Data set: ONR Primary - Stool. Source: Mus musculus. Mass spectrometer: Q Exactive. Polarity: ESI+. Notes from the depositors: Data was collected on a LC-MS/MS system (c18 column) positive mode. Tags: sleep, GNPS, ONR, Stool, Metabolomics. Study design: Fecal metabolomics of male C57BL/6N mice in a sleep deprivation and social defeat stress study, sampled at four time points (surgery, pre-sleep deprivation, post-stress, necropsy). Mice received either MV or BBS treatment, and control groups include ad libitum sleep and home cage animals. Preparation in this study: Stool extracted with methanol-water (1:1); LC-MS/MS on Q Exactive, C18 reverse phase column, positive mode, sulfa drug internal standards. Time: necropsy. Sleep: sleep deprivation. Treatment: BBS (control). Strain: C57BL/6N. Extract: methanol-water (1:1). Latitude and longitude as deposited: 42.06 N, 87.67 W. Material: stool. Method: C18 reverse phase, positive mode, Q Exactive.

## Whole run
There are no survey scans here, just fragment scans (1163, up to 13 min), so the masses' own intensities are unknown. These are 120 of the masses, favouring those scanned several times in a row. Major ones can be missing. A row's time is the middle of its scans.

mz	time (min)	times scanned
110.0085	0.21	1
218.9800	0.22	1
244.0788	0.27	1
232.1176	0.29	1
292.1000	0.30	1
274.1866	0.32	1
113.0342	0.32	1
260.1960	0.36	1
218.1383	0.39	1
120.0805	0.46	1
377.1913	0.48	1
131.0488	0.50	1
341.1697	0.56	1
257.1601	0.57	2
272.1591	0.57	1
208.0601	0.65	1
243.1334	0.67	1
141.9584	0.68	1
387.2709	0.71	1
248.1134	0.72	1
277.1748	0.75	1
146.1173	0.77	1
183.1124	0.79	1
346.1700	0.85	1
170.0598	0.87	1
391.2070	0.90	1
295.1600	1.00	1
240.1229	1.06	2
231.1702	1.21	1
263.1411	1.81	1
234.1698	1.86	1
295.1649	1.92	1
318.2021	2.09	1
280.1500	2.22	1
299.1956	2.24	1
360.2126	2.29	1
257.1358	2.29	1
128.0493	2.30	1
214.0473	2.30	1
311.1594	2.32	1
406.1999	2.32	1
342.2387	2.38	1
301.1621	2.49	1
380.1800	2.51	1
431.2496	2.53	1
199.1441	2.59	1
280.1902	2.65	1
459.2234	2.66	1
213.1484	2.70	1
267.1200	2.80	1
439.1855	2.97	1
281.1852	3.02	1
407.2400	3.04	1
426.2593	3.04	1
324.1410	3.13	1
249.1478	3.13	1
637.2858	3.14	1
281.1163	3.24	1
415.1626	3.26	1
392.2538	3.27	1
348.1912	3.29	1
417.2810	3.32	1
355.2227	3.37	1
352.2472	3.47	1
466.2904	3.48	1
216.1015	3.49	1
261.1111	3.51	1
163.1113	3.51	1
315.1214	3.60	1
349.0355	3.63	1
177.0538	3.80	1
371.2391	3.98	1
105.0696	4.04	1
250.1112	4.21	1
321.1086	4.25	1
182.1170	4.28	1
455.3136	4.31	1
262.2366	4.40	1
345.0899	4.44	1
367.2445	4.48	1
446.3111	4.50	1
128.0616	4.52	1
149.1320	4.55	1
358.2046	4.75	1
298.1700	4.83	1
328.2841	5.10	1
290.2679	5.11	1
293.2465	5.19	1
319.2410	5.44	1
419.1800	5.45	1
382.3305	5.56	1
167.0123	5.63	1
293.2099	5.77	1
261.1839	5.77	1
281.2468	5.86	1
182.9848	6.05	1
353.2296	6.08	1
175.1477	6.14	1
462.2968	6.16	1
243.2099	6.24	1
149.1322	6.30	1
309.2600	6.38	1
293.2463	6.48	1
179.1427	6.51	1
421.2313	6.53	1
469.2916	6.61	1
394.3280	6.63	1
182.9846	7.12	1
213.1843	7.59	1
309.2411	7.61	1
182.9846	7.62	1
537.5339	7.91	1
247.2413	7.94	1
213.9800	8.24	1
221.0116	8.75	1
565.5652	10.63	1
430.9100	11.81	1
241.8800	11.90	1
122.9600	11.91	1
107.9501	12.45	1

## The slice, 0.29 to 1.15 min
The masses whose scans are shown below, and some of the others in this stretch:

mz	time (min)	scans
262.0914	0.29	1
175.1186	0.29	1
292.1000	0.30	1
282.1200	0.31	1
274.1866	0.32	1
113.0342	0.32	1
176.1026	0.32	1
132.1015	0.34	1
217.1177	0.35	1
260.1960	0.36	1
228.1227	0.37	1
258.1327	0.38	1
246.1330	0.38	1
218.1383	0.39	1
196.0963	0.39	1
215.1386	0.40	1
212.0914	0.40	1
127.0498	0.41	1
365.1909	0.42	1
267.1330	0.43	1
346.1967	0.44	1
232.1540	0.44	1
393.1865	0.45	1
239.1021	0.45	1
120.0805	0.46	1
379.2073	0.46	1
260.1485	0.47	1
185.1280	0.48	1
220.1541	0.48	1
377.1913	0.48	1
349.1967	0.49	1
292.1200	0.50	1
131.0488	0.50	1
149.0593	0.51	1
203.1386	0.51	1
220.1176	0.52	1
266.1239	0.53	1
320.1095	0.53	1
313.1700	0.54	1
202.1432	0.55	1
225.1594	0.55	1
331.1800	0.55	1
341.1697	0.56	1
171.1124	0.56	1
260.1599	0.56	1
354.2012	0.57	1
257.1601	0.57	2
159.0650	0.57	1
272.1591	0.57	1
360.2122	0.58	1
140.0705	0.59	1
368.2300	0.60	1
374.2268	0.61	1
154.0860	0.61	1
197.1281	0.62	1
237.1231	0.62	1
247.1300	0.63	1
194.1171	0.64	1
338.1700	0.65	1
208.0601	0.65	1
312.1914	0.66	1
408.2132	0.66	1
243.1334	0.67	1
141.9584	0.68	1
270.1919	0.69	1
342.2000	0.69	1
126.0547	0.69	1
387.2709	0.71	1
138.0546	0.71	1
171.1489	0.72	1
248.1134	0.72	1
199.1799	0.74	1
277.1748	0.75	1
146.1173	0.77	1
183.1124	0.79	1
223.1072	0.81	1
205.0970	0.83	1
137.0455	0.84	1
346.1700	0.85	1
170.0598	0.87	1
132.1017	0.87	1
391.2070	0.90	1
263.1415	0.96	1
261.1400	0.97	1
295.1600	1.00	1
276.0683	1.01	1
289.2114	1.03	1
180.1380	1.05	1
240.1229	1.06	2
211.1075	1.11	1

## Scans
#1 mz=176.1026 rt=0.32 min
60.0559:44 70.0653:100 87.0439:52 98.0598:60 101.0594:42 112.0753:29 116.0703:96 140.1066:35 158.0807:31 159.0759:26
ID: Likely formula C6H13N3O3 ([M+H]+, ion C6H14N3O3+).
Annotated peaks: 70.0653 C4H8N+; 87.0439 C4H7O2+; 98.0598 C5H8NO+; 101.0594 C5H9O2+; 116.0703 C5H10NO2+; 159.0759 C6H11N2O3+
Structure candidates for C6H13N3O3 [M+H]+, most likely first: 47% Citrulline, NC(=O)NCCCC(N)C(=O)O; 6% 5-Guanidino-2-hydroxypentanoic acid, N=C(N)NCCCC(O)C(=O)O; 47% none of these

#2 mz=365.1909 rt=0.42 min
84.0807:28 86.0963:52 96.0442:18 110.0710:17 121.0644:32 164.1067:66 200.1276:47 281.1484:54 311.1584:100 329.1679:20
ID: Ion formula probably C15H29N2O8+.
Annotated peaks: 84.0807 C5H10N+; 86.0963 C5H12N+; 96.0442 C5H6NO+; 121.0644 C8H9O+; 164.1067 C10H14NO+; 200.1276 C10H18NO3+; 281.1484 C14H21N2O4+; 311.1584 C15H23N2O5+

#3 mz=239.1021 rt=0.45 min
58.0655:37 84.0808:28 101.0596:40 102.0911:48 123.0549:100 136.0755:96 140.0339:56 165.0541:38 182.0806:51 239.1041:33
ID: Likely formula C11H14N2O4 ([M+H]+, ion C11H15N2O4+).
Annotated peaks: 58.0655 C3H8N+; 84.0808 C5H10N+; 101.0596 C5H9O2+; 102.0911 C5H12NO+; 123.0549 C6H7N2O+; 136.0755 C8H10NO+; 140.0339 C6H6NO3+; 165.0541 C9H9O3+; 182.0806 C9H12NO3+; 239.1041 precursor
Structure candidates for C11H14N2O4 [M+H]+, most likely first: 28% Gly-Tyr, NCC(=O)NC(Cc1ccc(O)cc1)C(=O)O; 72% none of these

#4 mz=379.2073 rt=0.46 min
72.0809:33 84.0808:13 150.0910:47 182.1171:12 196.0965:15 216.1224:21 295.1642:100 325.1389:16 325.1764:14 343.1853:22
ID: Likely formula C16H30N2O8 ([M+H]+, ion C16H31N2O8+).
Annotated peaks: 72.0809 C4H10N+; 84.0808 C5H10N+; 150.0910 C9H12NO+; 182.1171 C10H16NO2+; 196.0965 C10H14NO3+; 216.1224 C10H18NO4+; 295.1642 C15H23N2O4+; 343.1853 C16H27N2O6+
Structure candidates for C16H30N2O8 [M+H]+, most likely first: 12% CC(C)C(NC(=O)C(NCC(=O)C(O)C(O)C(O)CO)C(C)C)C(=O)O (in silico); 4% CC(C)C(NC(=O)C(NCC1(O)OC(CO)C(O)C1O)C(C)C)C(=O)O (in silico); 84% none of these

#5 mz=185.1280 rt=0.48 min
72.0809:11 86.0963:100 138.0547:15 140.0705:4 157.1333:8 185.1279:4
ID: Ion formula C9H17N2O2+; adduct and structure open.
Annotated peaks: 72.0809 C4H10N+; 86.0963 C5H12N+; 140.0705 C7H10NO2+; 157.1333 C8H17N2O+; 185.1279 precursor

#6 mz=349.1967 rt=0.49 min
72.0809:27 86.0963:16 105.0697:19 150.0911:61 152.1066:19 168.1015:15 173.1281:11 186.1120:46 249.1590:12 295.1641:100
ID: Likely formula C15H28N2O7 ([M+H]+, ion C15H29N2O7+).
Annotated peaks: 72.0809 C4H10N+; 86.0963 C5H12N+; 105.0697 C8H9+; 150.0911 C9H12NO+; 152.1066 C9H14NO+; 168.1015 C9H14NO2+; 173.1281 C8H17N2O2+; 186.1120 C9H16NO3+; 249.1590 C14H21N2O2+; 295.1641 C15H23N2O4+

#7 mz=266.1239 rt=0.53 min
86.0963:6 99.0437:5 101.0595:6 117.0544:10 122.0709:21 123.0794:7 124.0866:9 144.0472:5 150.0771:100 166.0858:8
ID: Likely formula C11H15N5O3 ([M+H]+, ion C11H16N5O3+).
Annotated peaks: 86.0963 C5H12N+; 99.0437 C5H7O2+; 101.0595 C5H9O2+; 117.0544 C5H9O3+; 122.0709 C6H8N3+; 123.0794 C8H11O+; 124.0866 C6H10N3+; 150.0771 C6H8N5+; 166.0858 C9H12NO2+
Structure candidates for C11H15N5O3 [M+H]+, most likely first: 22% N6-Methyl-deoxyadenosine, CNc1ncnc2c1ncn2C1CC(O)C(CO)O1; 78% none of these

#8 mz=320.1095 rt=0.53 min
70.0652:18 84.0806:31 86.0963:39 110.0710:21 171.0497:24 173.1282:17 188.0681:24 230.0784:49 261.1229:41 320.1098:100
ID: Likely formula C14H19NO6 ([M+Na]+, ion C14H19NNaO6+).
Annotated peaks: 70.0652 C4H8N+; 84.0806 C5H10N+; 86.0963 C5H12N+; 188.0681 C9H11NNaO2+; 230.0784 C11H13NNaO3+; 320.1098 precursor
Structure candidates for C14H19NO6 [M+Na]+, most likely first: 7% O=C(O)C(Cc1ccccc1)NC1OC(CO)C(O)C1O; 5% O=C(O)C(Cc1ccccc1)NCC(=O)C(O)C(O)CO; 4% COc1ccc(C=NC2C(O)OC(CO)C(O)C2O)cc1; 84% none of these

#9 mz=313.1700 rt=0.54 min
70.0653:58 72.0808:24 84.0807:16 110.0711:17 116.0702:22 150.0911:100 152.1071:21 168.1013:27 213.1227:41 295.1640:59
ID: By mass alone: 152.1071 C9H14NO+, 150.0911 C9H12NO+, 116.0702 C5H10NO2+, 110.0711 C5H8N3+, 84.0807 C5H10N+, 72.0808 C4H10N+, 70.0653 C4H8N+. Formula: undetermined. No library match.

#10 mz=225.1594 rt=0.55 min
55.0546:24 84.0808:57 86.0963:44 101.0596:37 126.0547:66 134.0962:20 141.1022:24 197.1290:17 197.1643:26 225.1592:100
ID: Ion formula probably C12H21N2O2+.
Annotated peaks: 55.0546 C4H7+; 84.0808 C5H10N+; 86.0963 C5H12N+; 101.0596 C5H9O2+; 126.0547 C6H8NO2+; 134.0962 C9H12N+; 141.1022 C7H13N2O+; 197.1643 C11H21N2O+; 225.1592 precursor

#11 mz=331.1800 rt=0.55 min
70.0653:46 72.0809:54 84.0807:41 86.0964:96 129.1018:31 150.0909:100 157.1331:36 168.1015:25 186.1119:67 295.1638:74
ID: By mass alone: 157.1331 C8H17N2O+, 150.0909 C9H12NO+, 129.1018 C6H13N2O+, 86.0964 C5H12N+, 84.0807 C5H10N+, 72.0809 C4H10N+, 70.0653 C4H8N+. Formula: undetermined. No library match.

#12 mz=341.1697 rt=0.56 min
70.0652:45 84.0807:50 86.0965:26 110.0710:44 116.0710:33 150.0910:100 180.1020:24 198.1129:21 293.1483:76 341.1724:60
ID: Formula candidates: C16H25N2O6+, score 0.85. The first would be C16H24N2O6 as [M+H]+. Assuming C16H25N2O6+: peaks explained: 293.1483 C15H21N2O4+, 198.1129 C10H16NO3+, 180.1020 C10H14NO2+, 150.0910 C9H12NO+, 116.0710 C5H10NO2+, 86.0965 C5H12N+, 84.0807 C5H10N+, 70.0652 C4H8N+. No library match.

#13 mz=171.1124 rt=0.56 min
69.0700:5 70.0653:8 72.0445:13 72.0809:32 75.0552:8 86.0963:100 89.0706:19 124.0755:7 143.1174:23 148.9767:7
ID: Ion formula C8H15N2O2+; adduct and structure open.
Annotated peaks: 69.0700 C5H9+; 70.0653 C4H8N+; 72.0445 C3H6NO+; 72.0809 C4H10N+; 75.0552 C2H7N2O+; 86.0963 C5H12N+; 89.0706 C3H9N2O+; 124.0755 C7H10NO+; 143.1174 C7H15N2O+

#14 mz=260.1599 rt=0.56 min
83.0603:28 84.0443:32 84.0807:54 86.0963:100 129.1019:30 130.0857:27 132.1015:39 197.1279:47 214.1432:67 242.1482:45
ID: Likely formula C11H21N3O4 ([M+H]+, ion C11H22N3O4+).
Annotated peaks: 83.0603 C4H7N2+; 84.0443 C4H6NO+; 84.0807 C5H10N+; 86.0963 C5H12N+; 129.1019 C6H13N2O+; 130.0857 C6H12NO2+; 132.1015 C6H14NO2+; 197.1279 C10H17N2O2+

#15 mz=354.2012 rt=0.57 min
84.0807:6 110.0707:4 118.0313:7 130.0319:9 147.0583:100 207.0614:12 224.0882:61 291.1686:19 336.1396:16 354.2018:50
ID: Ion formula probably C17H28N3O5+. Another ion of the same compound would help confirm this. Much of the strong signal is not assigned to this ion.

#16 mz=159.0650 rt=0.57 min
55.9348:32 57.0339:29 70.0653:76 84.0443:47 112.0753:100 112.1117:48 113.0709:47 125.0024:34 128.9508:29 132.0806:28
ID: By mass alone: 113.0709 C5H9N2O+, 84.0443 C4H6NO+, 57.0339 C3H5O+. Formula: undetermined. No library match.

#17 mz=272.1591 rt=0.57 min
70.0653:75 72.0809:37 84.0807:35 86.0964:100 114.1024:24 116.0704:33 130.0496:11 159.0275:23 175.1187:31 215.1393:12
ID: Ion formula probably C12H22N3O4+.
Annotated peaks: 70.0653 C4H8N+; 72.0809 C4H10N+; 84.0807 C5H10N+; 86.0964 C5H12N+; 114.1024 C5H12N3+; 116.0704 C5H10NO2+; 130.0496 C5H8NO3+; 159.0275 C4H5N3O4+•; 215.1393 C10H19N2O3+

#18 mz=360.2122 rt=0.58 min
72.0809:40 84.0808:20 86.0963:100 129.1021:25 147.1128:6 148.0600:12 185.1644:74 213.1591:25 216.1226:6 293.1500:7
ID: Likely formula C16H29N3O6 ([M+H]+, ion C16H30N3O6+). Likely class: Polypeptides.
Annotated peaks: 72.0809 C4H10N+; 84.0808 C5H10N+; 86.0963 C5H12N+; 129.1021 C6H13N2O+; 147.1128 C6H15N2O2+; 148.0600 C5H10NO4+; 185.1644 C10H21N2O+; 213.1591 C11H21N2O2+; 216.1226 C10H18NO4+; 293.1500 C15H21N2O4+
Structure candidates for C16H29N3O6 [M+H]+, most likely first: 6% Val-Ile-Glu, CCC(C)C(NC(=O)C(N)C(C)C)C(=O)NC(CCC(=O)O)C(=O)O; 4% Leu-Val-Glu, CC(C)CC(N)C(=O)NC(C(=O)NC(CCC(=O)O)C(=O)O)C(C)C; 4% Ile-Val-Glu, CCC(C)C(N)C(=O)NC(C(=O)NC(CCC(=O)O)C(=O)O)C(C)C; 86% none of these

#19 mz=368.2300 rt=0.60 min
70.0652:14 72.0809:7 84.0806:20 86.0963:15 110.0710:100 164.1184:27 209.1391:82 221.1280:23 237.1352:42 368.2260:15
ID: Likely formula C17H29N5O4 ([M+H]+, ion C17H30N5O4+).
Annotated peaks: 70.0652 C4H8N+; 72.0809 C4H10N+; 84.0806 C5H10N+; 86.0963 C5H12N+; 110.0710 C5H8N3+; 164.1184 C9H14N3+; 209.1391 C10H17N4O+; 221.1280 C12H17N2O2+; 237.1352 C13H19NO3+•; 368.2260 precursor
Structure candidates for C17H29N5O4 [M+H]+, most likely first: 6% CC(C)CC(NC(=O)C(NC(=O)C(N)Cc1cnc[nH]1)C(C)C)C(=O)O; 5% CCC(C)C(NC(=O)C(NC(=O)C(N)Cc1cnc[nH]1)C(C)C)C(=O)O; 89% none of these

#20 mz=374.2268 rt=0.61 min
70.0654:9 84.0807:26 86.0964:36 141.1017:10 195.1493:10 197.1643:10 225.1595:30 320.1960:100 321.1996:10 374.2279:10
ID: Losses from the precursor: 3 H2O to 320.1960. By mass alone: 141.1017 C7H13N2O+, 86.0964 C5H12N+, 84.0807 C5H10N+, 70.0654 C4H8N+. Formula candidates: C17H32N3O6+, score 0.25. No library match.

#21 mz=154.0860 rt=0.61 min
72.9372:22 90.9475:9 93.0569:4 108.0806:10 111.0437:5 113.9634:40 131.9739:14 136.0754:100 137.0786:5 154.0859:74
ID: Ion formula C8H12NO2+; adduct and structure open.
Annotated peaks: 108.0806 C7H10N+; 111.0437 C6H7O2+; 136.0754 C8H10NO+; 154.0859 precursor

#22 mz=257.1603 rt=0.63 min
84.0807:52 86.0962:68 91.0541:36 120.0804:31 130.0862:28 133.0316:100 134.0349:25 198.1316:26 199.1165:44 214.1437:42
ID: Likely formula C11H20N4O3 ([M+H]+, ion C11H21N4O3+). This scan alone may not settle the call.
Annotated peaks: 84.0807 C5H10N+; 86.0962 C5H12N+; 91.0541 C7H7+; 120.0804 C8H10N+; 130.0862 C6H12NO2+
Structure candidates for C11H20N4O3 [M+H]+, most likely first: 16% N=C(N)NCCCCC(=O)N1CCCC1C(=O)O (in silico); 84% none of these

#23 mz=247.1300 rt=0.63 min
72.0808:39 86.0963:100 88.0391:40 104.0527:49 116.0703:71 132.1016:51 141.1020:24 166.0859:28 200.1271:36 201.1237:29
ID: Likely formula C10H18N2O5 ([M+H]+, ion C10H19N2O5+).
Annotated peaks: 72.0808 C4H10N+; 86.0963 C5H12N+; 88.0391 C3H6NO2+; 116.0703 C5H10NO2+; 132.1016 C6H14NO2+; 141.1020 C7H13N2O+; 166.0859 C9H12NO2+; 201.1237 C9H17N2O3+

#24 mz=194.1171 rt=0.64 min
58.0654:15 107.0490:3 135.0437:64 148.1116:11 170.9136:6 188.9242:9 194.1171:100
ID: Tentatively (4-carboxyphenyl)methyl-trimethylazanium, C[N+](C)(C)Cc1ccc(C(=O)O)cc1 or a related isomer (C11H16NO2, [M]+).
Annotated peaks: 58.0654 C3H8N+; 107.0490 C7H7O+; 135.0437 C8H7O2+; 148.1116 C10H14N+; 194.1171 precursor
Structure candidates for C11H16NO2 [M]+, most likely first: 39% (4-carboxyphenyl)methyl-trimethylazanium, C[N+](C)(C)Cc1ccc(C(=O)O)cc1; 3% (3-carboxyphenyl)methyl-trimethylazanium, C[N+](C)(C)Cc1cccc(C(=O)O)c1; 58% none of these

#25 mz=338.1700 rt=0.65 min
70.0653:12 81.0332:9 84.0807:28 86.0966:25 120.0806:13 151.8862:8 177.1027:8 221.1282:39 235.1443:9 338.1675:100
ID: Formula candidates: C16H24N3O5+, score 0.68. The first would be C16H23N3O5 as [M+H]+. Assuming C16H24N3O5+: assigned ions: 235.1443 C13H19N2O2+, 221.1282 C12H17N2O2+, 177.1027 C10H13N2O+, 120.0806 C8H10N+, 86.0966 C5H12N+, 84.0807 C5H10N+, 81.0332 C5H5O+, 70.0653 C4H8N+. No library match.

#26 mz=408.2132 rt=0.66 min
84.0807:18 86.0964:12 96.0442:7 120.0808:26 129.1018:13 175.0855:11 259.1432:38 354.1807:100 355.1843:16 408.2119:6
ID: By mass alone: 129.1018 C6H13N2O+, 120.0808 C8H10N+, 96.0442 C5H6NO+, 86.0964 C5H12N+, 84.0807 C5H10N+. Formula: undetermined. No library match.

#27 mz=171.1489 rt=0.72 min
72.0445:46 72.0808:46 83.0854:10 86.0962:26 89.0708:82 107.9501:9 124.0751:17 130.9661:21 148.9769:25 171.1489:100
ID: Likely formula C9H18N2O ([M+H]+, ion C9H19N2O+).
Annotated peaks: 72.0445 C3H6NO+; 72.0808 C4H10N+; 83.0854 C6H11+; 86.0962 C5H12N+; 89.0708 C3H9N2O+; 171.1489 precursor

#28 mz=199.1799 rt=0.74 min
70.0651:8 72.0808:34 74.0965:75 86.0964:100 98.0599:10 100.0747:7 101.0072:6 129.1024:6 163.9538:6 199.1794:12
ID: Ion formula C11H23N2O+; adduct and structure open.
Annotated peaks: 70.0651 C4H8N+; 72.0808 C4H10N+; 74.0965 C4H12N+; 86.0964 C5H12N+; 98.0599 C5H8NO+; 100.0747 C5H10NO+; 129.1024 C6H13N2O+; 199.1794 precursor

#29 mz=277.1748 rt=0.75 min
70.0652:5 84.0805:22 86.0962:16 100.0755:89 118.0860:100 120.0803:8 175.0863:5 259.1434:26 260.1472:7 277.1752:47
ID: Ion formula C12H25N2O5+; adduct and structure open. Likely class: Carboxylic acids and derivatives.
Annotated peaks: 70.0652 C4H8N+; 84.0805 C5H10N+; 86.0962 C5H12N+; 100.0755 C5H10NO+; 118.0860 C5H12NO2+; 120.0803 C8H10N+; 175.0863 C10H11N2O+; 277.1752 precursor

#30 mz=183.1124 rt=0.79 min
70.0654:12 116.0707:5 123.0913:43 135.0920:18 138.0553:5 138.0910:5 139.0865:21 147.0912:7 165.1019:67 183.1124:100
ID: Ion formula C9H15N2O2+; adduct and structure open.
Annotated peaks: 70.0654 C4H8N+; 116.0707 C5H10NO2+; 123.0913 C7H11N2+; 135.0920 C8H11N2+; 138.0553 C7H8NO2+; 138.0910 C8H12NO+; 139.0865 C7H11N2O+; 147.0912 C9H11N2+; 165.1019 C9H13N2O+; 183.1124 precursor

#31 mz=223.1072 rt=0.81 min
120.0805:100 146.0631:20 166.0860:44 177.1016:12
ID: Glycyl-phenylalanine, NCC(=O)NC(Cc1ccccc1)C(=O)O or a close isomer (C11H14N2O3, [M+H]+).
Annotated peaks: 120.0805 C8H10N+; 166.0860 C9H12NO2+; 177.1016 C10H13N2O+

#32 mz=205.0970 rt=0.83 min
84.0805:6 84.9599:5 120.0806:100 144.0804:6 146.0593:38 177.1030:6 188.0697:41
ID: Ion formula C11H13N2O2+; adduct and structure open.
Annotated peaks: 84.0805 C5H10N+; 120.0806 C8H10N+; 144.0804 C10H10N+; 146.0593 C9H8NO+; 188.0697 C11H10NO2+
Structure candidates for C11H12N2O2 [M+H]+, most likely first: 25% O=C1CNC(=O)C(Cc2ccccc2)N1; 75% none of these

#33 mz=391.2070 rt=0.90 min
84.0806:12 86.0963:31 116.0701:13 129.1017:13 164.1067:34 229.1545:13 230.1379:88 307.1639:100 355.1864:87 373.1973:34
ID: Likely formula C17H30N2O8 ([M+H]+, ion C17H31N2O8+). Likely class: Carboxylic acids and derivatives.
Annotated peaks: 84.0806 C5H10N+; 86.0963 C5H12N+; 116.0701 C5H10NO2+; 129.1017 C6H13N2O+; 164.1067 C10H14NO+; 229.1545 C11H21N2O3+; 230.1379 C11H20NO4+; 307.1639 C16H23N2O4+; 355.1864 C17H27N2O6+; 373.1973 C17H29N2O7+
Structure candidates for C17H30N2O8 [M+H]+, most likely first: 15% CC(C)CC(NCC(=O)C(O)C(O)C(O)CO)C(=O)N1CCCC1C(=O)O (in silico); 85% none of these

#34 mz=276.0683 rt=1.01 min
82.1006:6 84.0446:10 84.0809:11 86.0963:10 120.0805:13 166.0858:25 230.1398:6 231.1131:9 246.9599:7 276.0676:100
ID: Formula candidates: C14H14NO3S+, score 0.84. The first would be C14H13NO3S as [M+H]+. Assuming C14H14NO3S+: fragments: 120.0805 C8H10N+, 84.0446 C4H6NO+. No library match.

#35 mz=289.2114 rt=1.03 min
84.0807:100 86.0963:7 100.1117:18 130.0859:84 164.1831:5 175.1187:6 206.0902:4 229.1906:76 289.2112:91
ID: Likely formula C14H28N2O4 ([M+H]+, ion C14H29N2O4+).
Annotated peaks: 84.0807 C5H10N+; 86.0963 C5H12N+; 100.1117 C6H14N+; 130.0859 C6H12NO2+; 229.1906 C12H25N2O2+; 289.2112 precursor

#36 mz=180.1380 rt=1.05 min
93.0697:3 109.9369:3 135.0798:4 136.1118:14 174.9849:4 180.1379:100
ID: Ion formula C11H18NO+; adduct and structure open. Possibly formed in the source.
Annotated peaks: 93.0697 C7H9+; 135.0798 C9H11O+; 136.1118 C9H14N+; 180.1379 precursor

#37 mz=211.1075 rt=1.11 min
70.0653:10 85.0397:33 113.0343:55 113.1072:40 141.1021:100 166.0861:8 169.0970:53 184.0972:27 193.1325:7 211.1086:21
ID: Ion formula C10H15N2O3+; adduct and structure open.
Annotated peaks: 70.0653 C4H8N+; 85.0397 C3H5N2O+; 113.0343 C4H5N2O2+; 113.1072 C6H13N2+; 141.1021 C7H13N2O+; 166.0861 C9H12NO2+; 169.0970 C8H13N2O2+; 184.0972 C9H14NO3+; 211.1086 precursor

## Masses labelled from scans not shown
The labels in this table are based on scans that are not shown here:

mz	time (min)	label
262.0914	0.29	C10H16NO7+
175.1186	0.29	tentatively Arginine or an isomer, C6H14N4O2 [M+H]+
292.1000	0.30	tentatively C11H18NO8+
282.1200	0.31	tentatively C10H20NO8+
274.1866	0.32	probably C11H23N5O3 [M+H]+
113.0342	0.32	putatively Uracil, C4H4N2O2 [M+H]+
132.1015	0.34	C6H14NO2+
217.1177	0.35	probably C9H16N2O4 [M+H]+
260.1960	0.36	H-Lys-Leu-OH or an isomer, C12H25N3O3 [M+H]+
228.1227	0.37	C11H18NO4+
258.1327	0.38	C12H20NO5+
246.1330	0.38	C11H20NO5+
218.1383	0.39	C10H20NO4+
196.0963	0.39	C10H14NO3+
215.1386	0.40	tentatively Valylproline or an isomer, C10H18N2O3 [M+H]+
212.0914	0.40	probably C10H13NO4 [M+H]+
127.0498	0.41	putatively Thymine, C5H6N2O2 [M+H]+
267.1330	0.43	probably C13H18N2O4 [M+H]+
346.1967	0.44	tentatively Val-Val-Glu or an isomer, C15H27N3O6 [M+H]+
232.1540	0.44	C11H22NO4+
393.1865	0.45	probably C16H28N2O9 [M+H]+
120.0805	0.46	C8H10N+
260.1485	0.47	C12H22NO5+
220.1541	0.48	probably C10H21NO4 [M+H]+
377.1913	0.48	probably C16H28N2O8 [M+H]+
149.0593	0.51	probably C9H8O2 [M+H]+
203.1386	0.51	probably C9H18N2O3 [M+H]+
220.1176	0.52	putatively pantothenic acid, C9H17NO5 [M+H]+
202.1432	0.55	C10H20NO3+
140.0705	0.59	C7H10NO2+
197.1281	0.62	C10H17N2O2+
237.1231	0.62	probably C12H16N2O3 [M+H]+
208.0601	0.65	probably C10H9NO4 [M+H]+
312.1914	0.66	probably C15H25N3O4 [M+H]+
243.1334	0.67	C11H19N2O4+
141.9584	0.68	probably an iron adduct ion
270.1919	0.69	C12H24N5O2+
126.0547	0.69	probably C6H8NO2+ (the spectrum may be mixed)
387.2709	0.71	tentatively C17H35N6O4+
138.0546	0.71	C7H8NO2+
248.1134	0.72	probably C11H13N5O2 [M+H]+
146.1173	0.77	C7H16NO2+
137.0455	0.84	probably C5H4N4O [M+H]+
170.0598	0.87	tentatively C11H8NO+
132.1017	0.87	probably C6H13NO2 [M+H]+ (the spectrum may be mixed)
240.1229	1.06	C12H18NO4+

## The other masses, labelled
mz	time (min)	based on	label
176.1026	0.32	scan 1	probably C6H13N3O3 [M+H]+
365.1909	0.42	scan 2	tentatively C15H29N2O8+
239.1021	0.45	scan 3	probably C11H14N2O4 [M+H]+
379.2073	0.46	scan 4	probably C16H30N2O8 [M+H]+
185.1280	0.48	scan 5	C9H17N2O2+
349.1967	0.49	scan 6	probably C15H28N2O7 [M+H]+
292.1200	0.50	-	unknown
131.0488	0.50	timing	probably [M+H-H2O]+ of the molecule that gives 149.0593 (C9H8O2)
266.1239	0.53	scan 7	probably C11H15N5O3 [M+H]+
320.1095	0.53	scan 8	probably C14H19NO6 [M+Na]+
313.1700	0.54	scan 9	unknown
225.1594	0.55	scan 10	tentatively C12H21N2O2+
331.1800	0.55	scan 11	unknown
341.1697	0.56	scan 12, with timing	probably [M+H-2H2O]+ of the molecule that gives 377.1913 (C16H28N2O8)
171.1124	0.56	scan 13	C8H15N2O2+
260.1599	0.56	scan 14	probably C11H21N3O4 [M+H]+
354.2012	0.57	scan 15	tentatively C17H28N3O5+ (the spectrum may be mixed)
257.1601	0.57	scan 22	probably C11H20N4O3 [M+H]+
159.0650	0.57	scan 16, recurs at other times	unknown (perhaps background, or a peak's tail)
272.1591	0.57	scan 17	tentatively C12H22N3O4+
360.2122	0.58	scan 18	probably C16H29N3O6 [M+H]+
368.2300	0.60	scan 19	probably C17H29N5O4 [M+H]+
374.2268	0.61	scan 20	unknown
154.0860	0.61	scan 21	C8H12NO2+
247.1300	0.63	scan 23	probably C10H18N2O5 [M+H]+
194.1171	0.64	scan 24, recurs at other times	tentatively (4-carboxyphenyl)methyl-trimethylazanium or an isomer, C11H16NO2 [M]+, usually a lab contaminant (perhaps background, or a peak's tail)
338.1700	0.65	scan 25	unknown
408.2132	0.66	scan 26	unknown
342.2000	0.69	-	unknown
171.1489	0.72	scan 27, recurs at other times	probably C9H18N2O [M+H]+ (perhaps background, or a peak's tail)
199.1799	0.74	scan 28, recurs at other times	C11H23N2O+ (perhaps background, or a peak's tail)
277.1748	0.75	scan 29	C12H25N2O5+
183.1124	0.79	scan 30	C9H15N2O2+
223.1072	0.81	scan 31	Glycyl-phenylalanine or an isomer, C11H14N2O3 [M+H]+
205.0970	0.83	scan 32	C11H13N2O2+
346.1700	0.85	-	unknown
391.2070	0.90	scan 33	probably C17H30N2O8 [M+H]+
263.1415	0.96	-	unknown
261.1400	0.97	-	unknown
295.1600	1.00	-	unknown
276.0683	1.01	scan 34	unknown
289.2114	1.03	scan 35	probably C14H28N2O4 [M+H]+
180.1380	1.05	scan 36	C11H18NO+
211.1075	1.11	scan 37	C10H15N2O3+

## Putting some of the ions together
- At 0.48 min, 2 masses probably come from one molecule, C16H28N2O8: 377.1913 [M+H]+ and 341.1697 [M+H-2H2O]+.
- At 0.51 min, 2 masses probably come from one molecule, C9H8O2: 149.0593 [M+H]+ and 131.0488 [M+H-H2O]+.